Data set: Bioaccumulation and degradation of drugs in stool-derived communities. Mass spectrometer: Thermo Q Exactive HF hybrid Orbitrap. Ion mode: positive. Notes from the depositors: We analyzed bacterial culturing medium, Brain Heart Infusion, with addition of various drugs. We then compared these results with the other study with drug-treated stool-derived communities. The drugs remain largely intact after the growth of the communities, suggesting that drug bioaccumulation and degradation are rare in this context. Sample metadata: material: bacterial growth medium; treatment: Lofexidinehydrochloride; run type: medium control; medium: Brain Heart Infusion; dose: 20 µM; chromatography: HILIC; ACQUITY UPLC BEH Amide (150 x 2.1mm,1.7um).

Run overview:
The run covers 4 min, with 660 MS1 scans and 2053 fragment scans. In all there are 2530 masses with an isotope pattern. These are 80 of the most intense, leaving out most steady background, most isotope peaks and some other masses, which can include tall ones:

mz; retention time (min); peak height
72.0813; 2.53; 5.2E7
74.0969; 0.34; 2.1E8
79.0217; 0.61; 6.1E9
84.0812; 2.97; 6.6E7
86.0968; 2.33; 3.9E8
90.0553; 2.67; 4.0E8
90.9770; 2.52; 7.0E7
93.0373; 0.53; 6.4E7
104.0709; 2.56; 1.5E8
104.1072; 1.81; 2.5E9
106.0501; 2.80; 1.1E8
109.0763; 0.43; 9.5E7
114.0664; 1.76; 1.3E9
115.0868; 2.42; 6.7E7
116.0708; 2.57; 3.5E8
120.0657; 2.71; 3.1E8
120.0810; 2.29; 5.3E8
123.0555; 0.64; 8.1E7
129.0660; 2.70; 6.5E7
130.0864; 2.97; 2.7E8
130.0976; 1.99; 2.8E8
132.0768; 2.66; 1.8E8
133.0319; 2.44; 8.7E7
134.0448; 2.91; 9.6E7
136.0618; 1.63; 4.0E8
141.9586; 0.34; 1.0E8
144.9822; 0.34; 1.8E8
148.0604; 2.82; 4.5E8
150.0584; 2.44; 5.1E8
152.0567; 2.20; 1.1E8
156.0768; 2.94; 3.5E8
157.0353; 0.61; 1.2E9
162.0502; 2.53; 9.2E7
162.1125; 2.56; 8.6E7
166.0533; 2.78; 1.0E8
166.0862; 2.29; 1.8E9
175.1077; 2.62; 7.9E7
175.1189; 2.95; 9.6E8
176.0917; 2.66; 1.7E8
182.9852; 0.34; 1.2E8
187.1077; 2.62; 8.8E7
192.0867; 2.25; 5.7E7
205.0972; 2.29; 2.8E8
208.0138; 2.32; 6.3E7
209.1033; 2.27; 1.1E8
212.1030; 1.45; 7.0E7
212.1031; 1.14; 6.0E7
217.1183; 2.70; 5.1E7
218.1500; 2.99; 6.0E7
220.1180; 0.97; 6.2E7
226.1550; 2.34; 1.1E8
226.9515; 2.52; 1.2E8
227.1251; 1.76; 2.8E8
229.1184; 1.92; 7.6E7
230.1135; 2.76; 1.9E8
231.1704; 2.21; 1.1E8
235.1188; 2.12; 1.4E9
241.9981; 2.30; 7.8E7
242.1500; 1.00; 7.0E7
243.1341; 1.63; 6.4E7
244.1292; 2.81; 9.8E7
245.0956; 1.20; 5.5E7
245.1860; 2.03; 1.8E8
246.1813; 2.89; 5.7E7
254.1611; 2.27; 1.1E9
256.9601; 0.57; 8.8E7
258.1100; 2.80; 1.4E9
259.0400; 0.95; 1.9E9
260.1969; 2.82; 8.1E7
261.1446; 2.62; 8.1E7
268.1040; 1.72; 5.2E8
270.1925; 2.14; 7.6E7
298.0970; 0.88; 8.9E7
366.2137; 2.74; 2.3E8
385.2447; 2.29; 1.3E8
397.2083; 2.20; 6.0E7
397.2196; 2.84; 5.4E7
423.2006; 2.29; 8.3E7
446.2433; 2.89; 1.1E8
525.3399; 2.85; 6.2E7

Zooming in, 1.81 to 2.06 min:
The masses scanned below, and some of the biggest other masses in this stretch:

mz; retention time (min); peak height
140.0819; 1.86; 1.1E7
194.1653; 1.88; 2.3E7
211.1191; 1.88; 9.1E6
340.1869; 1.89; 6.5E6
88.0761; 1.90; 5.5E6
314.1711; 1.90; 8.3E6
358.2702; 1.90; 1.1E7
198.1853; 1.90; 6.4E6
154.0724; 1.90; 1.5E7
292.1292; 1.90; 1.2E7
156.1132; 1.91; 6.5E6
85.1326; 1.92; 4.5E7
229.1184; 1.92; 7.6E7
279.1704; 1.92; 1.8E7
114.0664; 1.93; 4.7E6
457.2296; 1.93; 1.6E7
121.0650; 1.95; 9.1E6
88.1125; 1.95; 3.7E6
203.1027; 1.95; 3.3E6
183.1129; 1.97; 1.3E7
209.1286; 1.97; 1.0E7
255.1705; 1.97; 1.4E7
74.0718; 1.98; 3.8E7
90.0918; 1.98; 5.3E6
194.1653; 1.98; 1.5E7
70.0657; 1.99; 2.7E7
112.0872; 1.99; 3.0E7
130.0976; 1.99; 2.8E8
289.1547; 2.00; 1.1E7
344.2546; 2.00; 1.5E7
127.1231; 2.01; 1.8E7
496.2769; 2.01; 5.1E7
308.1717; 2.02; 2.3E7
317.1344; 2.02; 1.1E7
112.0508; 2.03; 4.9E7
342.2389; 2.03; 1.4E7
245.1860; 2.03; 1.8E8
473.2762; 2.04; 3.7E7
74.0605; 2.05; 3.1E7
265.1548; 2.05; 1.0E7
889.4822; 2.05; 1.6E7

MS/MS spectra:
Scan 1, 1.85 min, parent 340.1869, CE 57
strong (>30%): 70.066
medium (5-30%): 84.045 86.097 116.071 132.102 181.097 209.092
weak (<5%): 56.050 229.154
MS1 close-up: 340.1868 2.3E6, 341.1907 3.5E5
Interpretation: [M+H]+ of C16H25N3O5; a weak lead is CCC(C)C(NC(=O)C1CCC(=O)N1)C(=O)N1CCCC1C(=O)O or something close to it. Confidence 0.51.
Peaks: 70.066 C4H8N+ | 84.045 C4H6NO+ | 86.097 C5H12N+ | 116.071 C5H10NO2+ | 132.102 C6H14NO2+ | 181.097 C9H13N2O2+ | 209.092 C10H13N2O3+
Possible structures for C16H25N3O5 [M+H]+ (probability): CCC(C)C(NC(=O)C1CCC(=O)N1)C(=O)N1CCCC1C(=O)O (6%) | CC(C)CC(NC(=O)C1CCCN1C(=O)C1CCC(=O)N1)C(=O)O (in silico) (3%) | CCC(C)C(NC(=O)C1CCCN1C(=O)C1CCC(=O)N1)C(=O)O (in silico) (3%) | not listed (88%)

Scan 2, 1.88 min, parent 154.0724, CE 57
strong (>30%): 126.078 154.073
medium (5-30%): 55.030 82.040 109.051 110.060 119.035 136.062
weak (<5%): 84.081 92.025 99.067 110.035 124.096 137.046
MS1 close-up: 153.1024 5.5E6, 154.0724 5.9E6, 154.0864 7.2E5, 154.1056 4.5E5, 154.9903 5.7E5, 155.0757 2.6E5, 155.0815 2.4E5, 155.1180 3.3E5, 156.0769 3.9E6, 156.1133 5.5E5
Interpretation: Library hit: Nc1ncnc(N)c1NC=O; C5H7N5O; [M+H]+.
Peaks: 55.030 C2H3N2+ (C3H5N3O lost) | 82.040 C3H4N3+ (C2H4N2O lost) | 92.025 C4H2N3+ (CH6N2O lost) | 109.051 C4H5N4+ (CH3NO lost) | 110.035 C4H4N3O+ (CH4N2 lost) | 119.035 C5H3N4+ (H2O + NH3 lost) | 136.062 C5H6N5+ (H2O lost) | 137.046 C5H5N4O+ (NH3 lost) | 154.073 C5H8N5O+ precursor

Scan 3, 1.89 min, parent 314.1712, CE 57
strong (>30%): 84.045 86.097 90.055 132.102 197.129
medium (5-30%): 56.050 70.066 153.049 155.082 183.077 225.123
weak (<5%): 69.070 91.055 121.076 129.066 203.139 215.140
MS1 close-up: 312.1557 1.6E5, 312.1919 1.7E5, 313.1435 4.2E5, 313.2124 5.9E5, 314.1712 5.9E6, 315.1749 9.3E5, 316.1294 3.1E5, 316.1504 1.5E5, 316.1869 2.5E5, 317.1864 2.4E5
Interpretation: The ion is C14H24N3O5+. Confidence 0.99.
Peaks: 56.050 C3H6N+ | 69.070 C5H9+ | 70.066 C4H8N+ | 84.045 C4H6NO+ | 86.097 C5H12N+ | 90.055 C3H8NO2+ | 129.066 C5H9N2O2+ | 132.102 C6H14NO2+ | 155.082 C7H11N2O2+ | 183.077 C8H11N2O3+ | 197.129 C10H17N2O2+ | 203.139 C9H19N2O3+ | 225.123 C11H17N2O3+ (C3H7NO2 lost)

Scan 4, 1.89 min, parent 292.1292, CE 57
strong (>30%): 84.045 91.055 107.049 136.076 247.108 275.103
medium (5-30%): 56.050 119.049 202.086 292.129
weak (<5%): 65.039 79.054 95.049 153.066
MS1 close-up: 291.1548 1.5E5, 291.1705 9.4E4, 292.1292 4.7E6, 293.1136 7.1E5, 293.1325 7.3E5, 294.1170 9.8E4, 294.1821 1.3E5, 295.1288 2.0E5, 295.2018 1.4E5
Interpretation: The ion is C14H18N3O4+. Confidence 1.00. Likely class: Carboxylic acids and derivatives.
Peaks: 56.050 C3H6N+ | 84.045 C4H6NO+ | 91.055 C7H7+ | 95.049 C6H7O+ | 107.049 C7H7O+ | 119.049 C8H7O+ | 136.076 C8H10NO+ | 202.086 C12H12NO2+ (C2H6N2O2 lost) | 247.108 C13H15N2O3+ (CH3NO lost) | 275.103 C14H15N2O4+ (NH3 lost) | 292.129 C14H18N3O4+ precursor
Possible structures for C14H17N3O4 [M+H]+ (probability): NC(=O)CCC1NC(=O)C(Cc2ccc(O)cc2)NC1=O (in silico) (12%) | not listed (88%)

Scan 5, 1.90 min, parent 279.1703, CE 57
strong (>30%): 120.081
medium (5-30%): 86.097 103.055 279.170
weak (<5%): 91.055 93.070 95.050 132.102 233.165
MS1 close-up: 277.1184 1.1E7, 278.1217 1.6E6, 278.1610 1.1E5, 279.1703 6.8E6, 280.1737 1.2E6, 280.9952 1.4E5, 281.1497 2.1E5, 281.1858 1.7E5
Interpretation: [M+H]+ of C15H22N2O3; a weak lead is 2-[[(2S)-2-amino-3-phenylpropanoyl]amino]hexanoic acid, CCCCC(NC(=O)C(N)Cc1ccccc1)C(=O)O or something close to it. Confidence 0.52. Likely class: Carboxylic acids and derivatives.
Peaks: 86.097 C5H12N+ | 91.055 C7H7+ | 95.050 C6H7O+ | 103.055 C8H7+ | 120.081 C8H10N+ | 279.170 C15H23N2O3+ precursor

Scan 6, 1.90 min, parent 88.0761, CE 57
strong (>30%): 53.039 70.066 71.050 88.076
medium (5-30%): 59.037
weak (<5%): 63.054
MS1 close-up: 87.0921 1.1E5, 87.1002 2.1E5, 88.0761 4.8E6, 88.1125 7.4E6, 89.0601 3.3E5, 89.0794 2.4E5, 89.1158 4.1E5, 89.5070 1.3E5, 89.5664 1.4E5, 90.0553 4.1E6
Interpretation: Likely formula C4H9NO ([M+H]+, ion C4H10NO+). Confidence 0.79. The spectrum may be mixed.
Peaks: 53.039 C4H5+ (H2O + NH3 lost) | 70.066 C4H8N+ (H2O lost) | 71.050 C4H7O+ (NH3 lost) | 88.076 C4H10NO+ precursor
Possible structures for C4H9NO [M+H]+ (probability): 4-Aminobutanal, NCCCC=O (38%) | 1-amino-2-methylprop-2-en-1-ol, C=C(C)C(N)O (6%) | not listed (56%)

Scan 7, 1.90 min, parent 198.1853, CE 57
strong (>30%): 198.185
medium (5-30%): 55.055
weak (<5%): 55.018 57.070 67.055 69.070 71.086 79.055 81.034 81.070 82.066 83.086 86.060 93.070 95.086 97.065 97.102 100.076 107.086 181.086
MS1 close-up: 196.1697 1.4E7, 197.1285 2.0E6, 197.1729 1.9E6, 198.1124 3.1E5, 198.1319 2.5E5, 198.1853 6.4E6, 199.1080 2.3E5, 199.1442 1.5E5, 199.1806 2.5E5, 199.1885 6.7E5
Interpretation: Putatively Azacyclotridecan-2-one (C12H23NO, [M+H]+): O=C1CCCCCCCCCCCN1 Ambiguous: N-Octyl-2-pyrrolidone (CCCCCCCCN1CCCC1=O) fits too.
Peaks: 55.018 C3H3O+ | 55.055 C4H7+ | 57.070 C4H9+ | 67.055 C5H7+ | 69.070 C5H9+ | 71.086 C5H11+ | 79.055 C6H7+ | 81.070 C6H9+ | 82.066 C5H8N+ | 83.086 C6H11+ | 86.060 C4H8NO+ | 93.070 C7H9+ | 95.086 C7H11+ | 97.065 C6H9O+ | 97.102 C7H13+ | 100.076 C5H10NO+ (C7H14 lost) | 107.086 C8H11+ | 198.185 C12H24NO+ precursor

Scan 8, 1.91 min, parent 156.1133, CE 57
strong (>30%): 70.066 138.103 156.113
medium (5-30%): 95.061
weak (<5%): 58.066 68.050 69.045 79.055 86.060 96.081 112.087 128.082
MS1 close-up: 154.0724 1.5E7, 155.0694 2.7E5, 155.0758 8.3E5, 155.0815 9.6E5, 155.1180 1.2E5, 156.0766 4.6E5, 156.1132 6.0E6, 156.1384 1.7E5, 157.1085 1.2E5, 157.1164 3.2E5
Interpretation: Likely formula C7H13N3O ([M+H]+, ion C7H14N3O+). Confidence 0.84.
Peaks: 58.066 C3H8N+ (C4H6N2O lost) | 70.066 C4H8N+ (C3H6N2O lost) | 86.060 C4H8NO+ (C3H6N2 lost) | 95.061 C5H7N2+ (C2H7NO lost) | 128.082 C5H10N3O+ (C2H4 lost) | 138.103 C7H12N3+ (H2O lost) | 156.113 C7H14N3O+ precursor

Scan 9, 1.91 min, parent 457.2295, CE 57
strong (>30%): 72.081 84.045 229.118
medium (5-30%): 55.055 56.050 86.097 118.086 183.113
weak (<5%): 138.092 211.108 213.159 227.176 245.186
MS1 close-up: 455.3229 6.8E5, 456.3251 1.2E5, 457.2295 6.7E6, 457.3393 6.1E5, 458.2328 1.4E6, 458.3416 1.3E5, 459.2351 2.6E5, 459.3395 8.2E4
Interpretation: The ion is C20H33N4O8+. Confidence 0.92.
Peaks: 55.055 C4H7+ | 56.050 C3H6N+ | 72.081 C4H10N+ | 84.045 C4H6NO+ | 86.097 C5H12N+ | 118.086 C5H12NO2+ | 183.113 C9H15N2O2+ | 211.108 C10H15N2O3+ | 229.118 C10H17N2O4+

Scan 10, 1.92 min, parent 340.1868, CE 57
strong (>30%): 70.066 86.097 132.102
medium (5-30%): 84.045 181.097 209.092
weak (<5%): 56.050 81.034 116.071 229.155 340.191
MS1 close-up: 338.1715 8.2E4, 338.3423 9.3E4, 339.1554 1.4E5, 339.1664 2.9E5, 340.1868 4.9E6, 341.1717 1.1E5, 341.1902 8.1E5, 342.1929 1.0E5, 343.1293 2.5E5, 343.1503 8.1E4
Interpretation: [M+H]+ of C16H25N3O5; a weak lead is CCC(C)C(NC(=O)C1CCC(=O)N1)C(=O)N1CCCC1C(=O)O or something close to it. Confidence 0.51.
Peaks: 70.066 C4H8N+ | 84.045 C4H6NO+ | 86.097 C5H12N+ | 116.071 C5H10NO2+ | 132.102 C6H14NO2+ | 181.097 C9H13N2O2+ | 209.092 C10H13N2O3+ | 340.191 C16H26N3O5+ precursor
Possible structures for C16H25N3O5 [M+H]+ (probability): CCC(C)C(NC(=O)C1CCC(=O)N1)C(=O)N1CCCC1C(=O)O (6%) | CC(C)CC(NC(=O)C1CCCN1C(=O)C1CCC(=O)N1)C(=O)O (in silico) (3%) | CCC(C)C(NC(=O)C1CCCN1C(=O)C1CCC(=O)N1)C(=O)O (in silico) (3%) | not listed (88%)

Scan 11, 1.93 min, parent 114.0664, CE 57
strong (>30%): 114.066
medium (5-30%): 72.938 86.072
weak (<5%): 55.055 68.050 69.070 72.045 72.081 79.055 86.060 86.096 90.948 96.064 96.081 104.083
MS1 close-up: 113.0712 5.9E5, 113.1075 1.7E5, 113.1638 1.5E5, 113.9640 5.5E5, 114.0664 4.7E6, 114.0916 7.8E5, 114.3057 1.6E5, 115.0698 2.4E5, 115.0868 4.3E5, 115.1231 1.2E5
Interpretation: Tentatively Creatinine, CN1CC(=O)NC1=N (C4H7N3O, [M+H]+).

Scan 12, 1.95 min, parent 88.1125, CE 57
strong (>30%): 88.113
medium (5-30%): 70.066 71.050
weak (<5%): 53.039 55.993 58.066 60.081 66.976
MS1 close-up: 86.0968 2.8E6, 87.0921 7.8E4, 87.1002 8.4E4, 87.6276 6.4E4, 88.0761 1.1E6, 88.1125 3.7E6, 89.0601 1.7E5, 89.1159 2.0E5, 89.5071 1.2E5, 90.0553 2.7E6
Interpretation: Tentative composition C5H14N+.

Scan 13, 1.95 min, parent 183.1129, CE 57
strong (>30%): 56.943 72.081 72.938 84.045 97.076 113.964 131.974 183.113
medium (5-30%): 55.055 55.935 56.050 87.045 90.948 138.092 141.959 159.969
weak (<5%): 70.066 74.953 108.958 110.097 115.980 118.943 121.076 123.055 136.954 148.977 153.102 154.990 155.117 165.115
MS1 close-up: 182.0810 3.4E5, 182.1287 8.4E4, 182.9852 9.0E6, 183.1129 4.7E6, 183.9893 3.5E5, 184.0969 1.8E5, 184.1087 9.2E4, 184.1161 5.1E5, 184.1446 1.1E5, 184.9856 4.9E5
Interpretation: The ion is C9H15N2O2+. This scan alone may not settle the call. The spectrum may be mixed.

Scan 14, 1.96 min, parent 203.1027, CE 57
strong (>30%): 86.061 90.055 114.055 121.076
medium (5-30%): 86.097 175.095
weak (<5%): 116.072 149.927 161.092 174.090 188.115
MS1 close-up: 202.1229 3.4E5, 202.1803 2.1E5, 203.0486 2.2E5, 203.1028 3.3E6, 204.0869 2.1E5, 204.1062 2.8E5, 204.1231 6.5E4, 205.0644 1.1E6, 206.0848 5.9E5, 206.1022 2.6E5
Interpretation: [M+H]+ of C8H14N2O4; a weak lead is 2-[[(2S)-2-acetamidopropanoyl]amino]propanoic acid, CC(=O)NC(C)C(=O)NC(C)C(=O)O or something close to it. Confidence 0.50.
Peaks: 86.061 C4H8NO+ | 86.097 C5H12N+ | 90.055 C3H8NO2+ | 114.055 C5H8NO2+ (C3H7NO2 lost) | 121.076 C7H9N2+ | 161.092 C6H13N2O3+ (C2H2O lost)

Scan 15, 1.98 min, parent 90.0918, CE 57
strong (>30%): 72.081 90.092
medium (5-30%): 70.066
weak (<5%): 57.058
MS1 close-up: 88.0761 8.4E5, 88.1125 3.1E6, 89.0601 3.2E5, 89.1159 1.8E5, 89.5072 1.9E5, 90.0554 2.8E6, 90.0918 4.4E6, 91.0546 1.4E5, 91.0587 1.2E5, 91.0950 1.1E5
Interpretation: Tentatively Dimethylethanolamine, CN(C)CCO (C4H11NO, [M+H]+). Confidence 0.62. Likely class: Organonitrogen compounds.
Peaks: 72.081 C4H10N+ (H2O lost) | 90.092 C4H12NO+ precursor
Possible structures for C4H11NO [M+H]+ (probability): Dimethylethanolamine, CN(C)CCO (62%) | not listed (38%)

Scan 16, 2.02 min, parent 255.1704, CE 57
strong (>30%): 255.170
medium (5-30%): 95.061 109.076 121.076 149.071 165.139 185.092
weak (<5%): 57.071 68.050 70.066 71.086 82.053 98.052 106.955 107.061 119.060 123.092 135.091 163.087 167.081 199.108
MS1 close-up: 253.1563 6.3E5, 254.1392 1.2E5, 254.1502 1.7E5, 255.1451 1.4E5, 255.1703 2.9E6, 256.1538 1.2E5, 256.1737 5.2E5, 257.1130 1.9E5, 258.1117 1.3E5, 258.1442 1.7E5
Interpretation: Tentative composition C13H23N2O3+. Confidence 0.87.
Peaks: 57.071 C4H9+ | 68.050 C4H6N+ | 70.066 C4H8N+ | 71.086 C5H11+ | 95.061 C5H7N2+ | 107.061 C6H7N2+ | 109.076 C6H9N2+ | 119.060 C7H7N2+ | 121.076 C7H9N2+ | 123.092 C7H11N2+ | 165.139 C10H17N2+ (C3H6O3 lost) | 167.081 C8H11N2O2+ (C5H12O lost) | 199.108 C9H15N2O3+ (C4H8 lost) | 255.170 C13H23N2O3+ precursor

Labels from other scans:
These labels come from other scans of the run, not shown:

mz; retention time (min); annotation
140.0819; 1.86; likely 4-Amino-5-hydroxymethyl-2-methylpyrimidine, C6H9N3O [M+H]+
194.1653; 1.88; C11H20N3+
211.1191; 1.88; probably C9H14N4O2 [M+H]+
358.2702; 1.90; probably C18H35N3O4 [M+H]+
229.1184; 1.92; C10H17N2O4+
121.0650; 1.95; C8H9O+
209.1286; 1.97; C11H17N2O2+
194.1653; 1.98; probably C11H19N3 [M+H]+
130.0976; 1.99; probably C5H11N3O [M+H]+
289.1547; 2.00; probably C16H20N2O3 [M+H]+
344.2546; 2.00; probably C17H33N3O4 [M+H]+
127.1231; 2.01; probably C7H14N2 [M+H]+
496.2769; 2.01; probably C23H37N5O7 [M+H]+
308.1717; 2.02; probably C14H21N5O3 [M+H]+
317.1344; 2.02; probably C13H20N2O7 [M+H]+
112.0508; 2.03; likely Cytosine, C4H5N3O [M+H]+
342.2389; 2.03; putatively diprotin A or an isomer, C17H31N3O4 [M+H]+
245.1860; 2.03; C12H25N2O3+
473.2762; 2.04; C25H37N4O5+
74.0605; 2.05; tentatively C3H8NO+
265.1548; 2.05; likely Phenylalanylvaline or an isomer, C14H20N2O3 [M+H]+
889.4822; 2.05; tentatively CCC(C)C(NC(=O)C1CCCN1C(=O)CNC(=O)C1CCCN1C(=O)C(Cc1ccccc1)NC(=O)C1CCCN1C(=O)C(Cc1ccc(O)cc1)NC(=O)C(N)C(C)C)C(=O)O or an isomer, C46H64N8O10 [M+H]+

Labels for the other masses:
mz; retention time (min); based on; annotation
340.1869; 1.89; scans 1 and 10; tentatively CCC(C)C(NC(=O)C1CCC(=O)N1)C(=O)N1CCCC1C(=O)O or an isomer, C16H25N3O5 [M+H]+
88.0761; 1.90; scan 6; probably C4H9NO [M+H]+ (the spectrum may be mixed)
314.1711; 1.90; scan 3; C14H24N3O5+
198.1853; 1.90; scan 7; putatively Azacyclotridecan-2-one or an isomer, C12H23NO [M+H]+, usually a lab contaminant
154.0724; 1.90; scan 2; putatively Nc1ncnc(N)c1NC=O, C5H7N5O [M+H]+
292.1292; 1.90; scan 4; C14H18N3O4+
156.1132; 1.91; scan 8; probably C7H13N3O [M+H]+
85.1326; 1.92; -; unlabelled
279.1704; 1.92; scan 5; tentatively 2-[[(2S)-2-amino-3-phenylpropanoyl]amino]hexanoic acid or an isomer, C15H22N2O3 [M+H]+
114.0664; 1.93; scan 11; tentatively Creatinine, C4H7N3O [M+H]+
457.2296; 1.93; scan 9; C20H33N4O8+
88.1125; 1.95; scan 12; tentatively C5H14N+
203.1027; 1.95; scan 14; tentatively 2-[[(2S)-2-acetamidopropanoyl]amino]propanoic acid or an isomer, C8H14N2O4 [M+H]+
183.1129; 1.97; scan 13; probably C9H15N2O2+ (the spectrum may be mixed)
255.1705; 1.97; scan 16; tentatively C13H23N2O3+
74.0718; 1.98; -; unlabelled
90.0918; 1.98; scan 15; tentatively Dimethylethanolamine, C4H11NO [M+H]+
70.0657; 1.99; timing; probably an in-source fragment of the molecule that gives 255.1705 (tentatively C13H23N2O3+)
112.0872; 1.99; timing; probably [M+H-H2O]+ of the molecule that gives 130.0976 (C5H11N3O)

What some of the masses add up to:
- At 1.99 min, 2 masses probably come from one molecule, C5H11N3O: 130.0976 [M+H]+ and 112.0872 [M+H-H2O]+.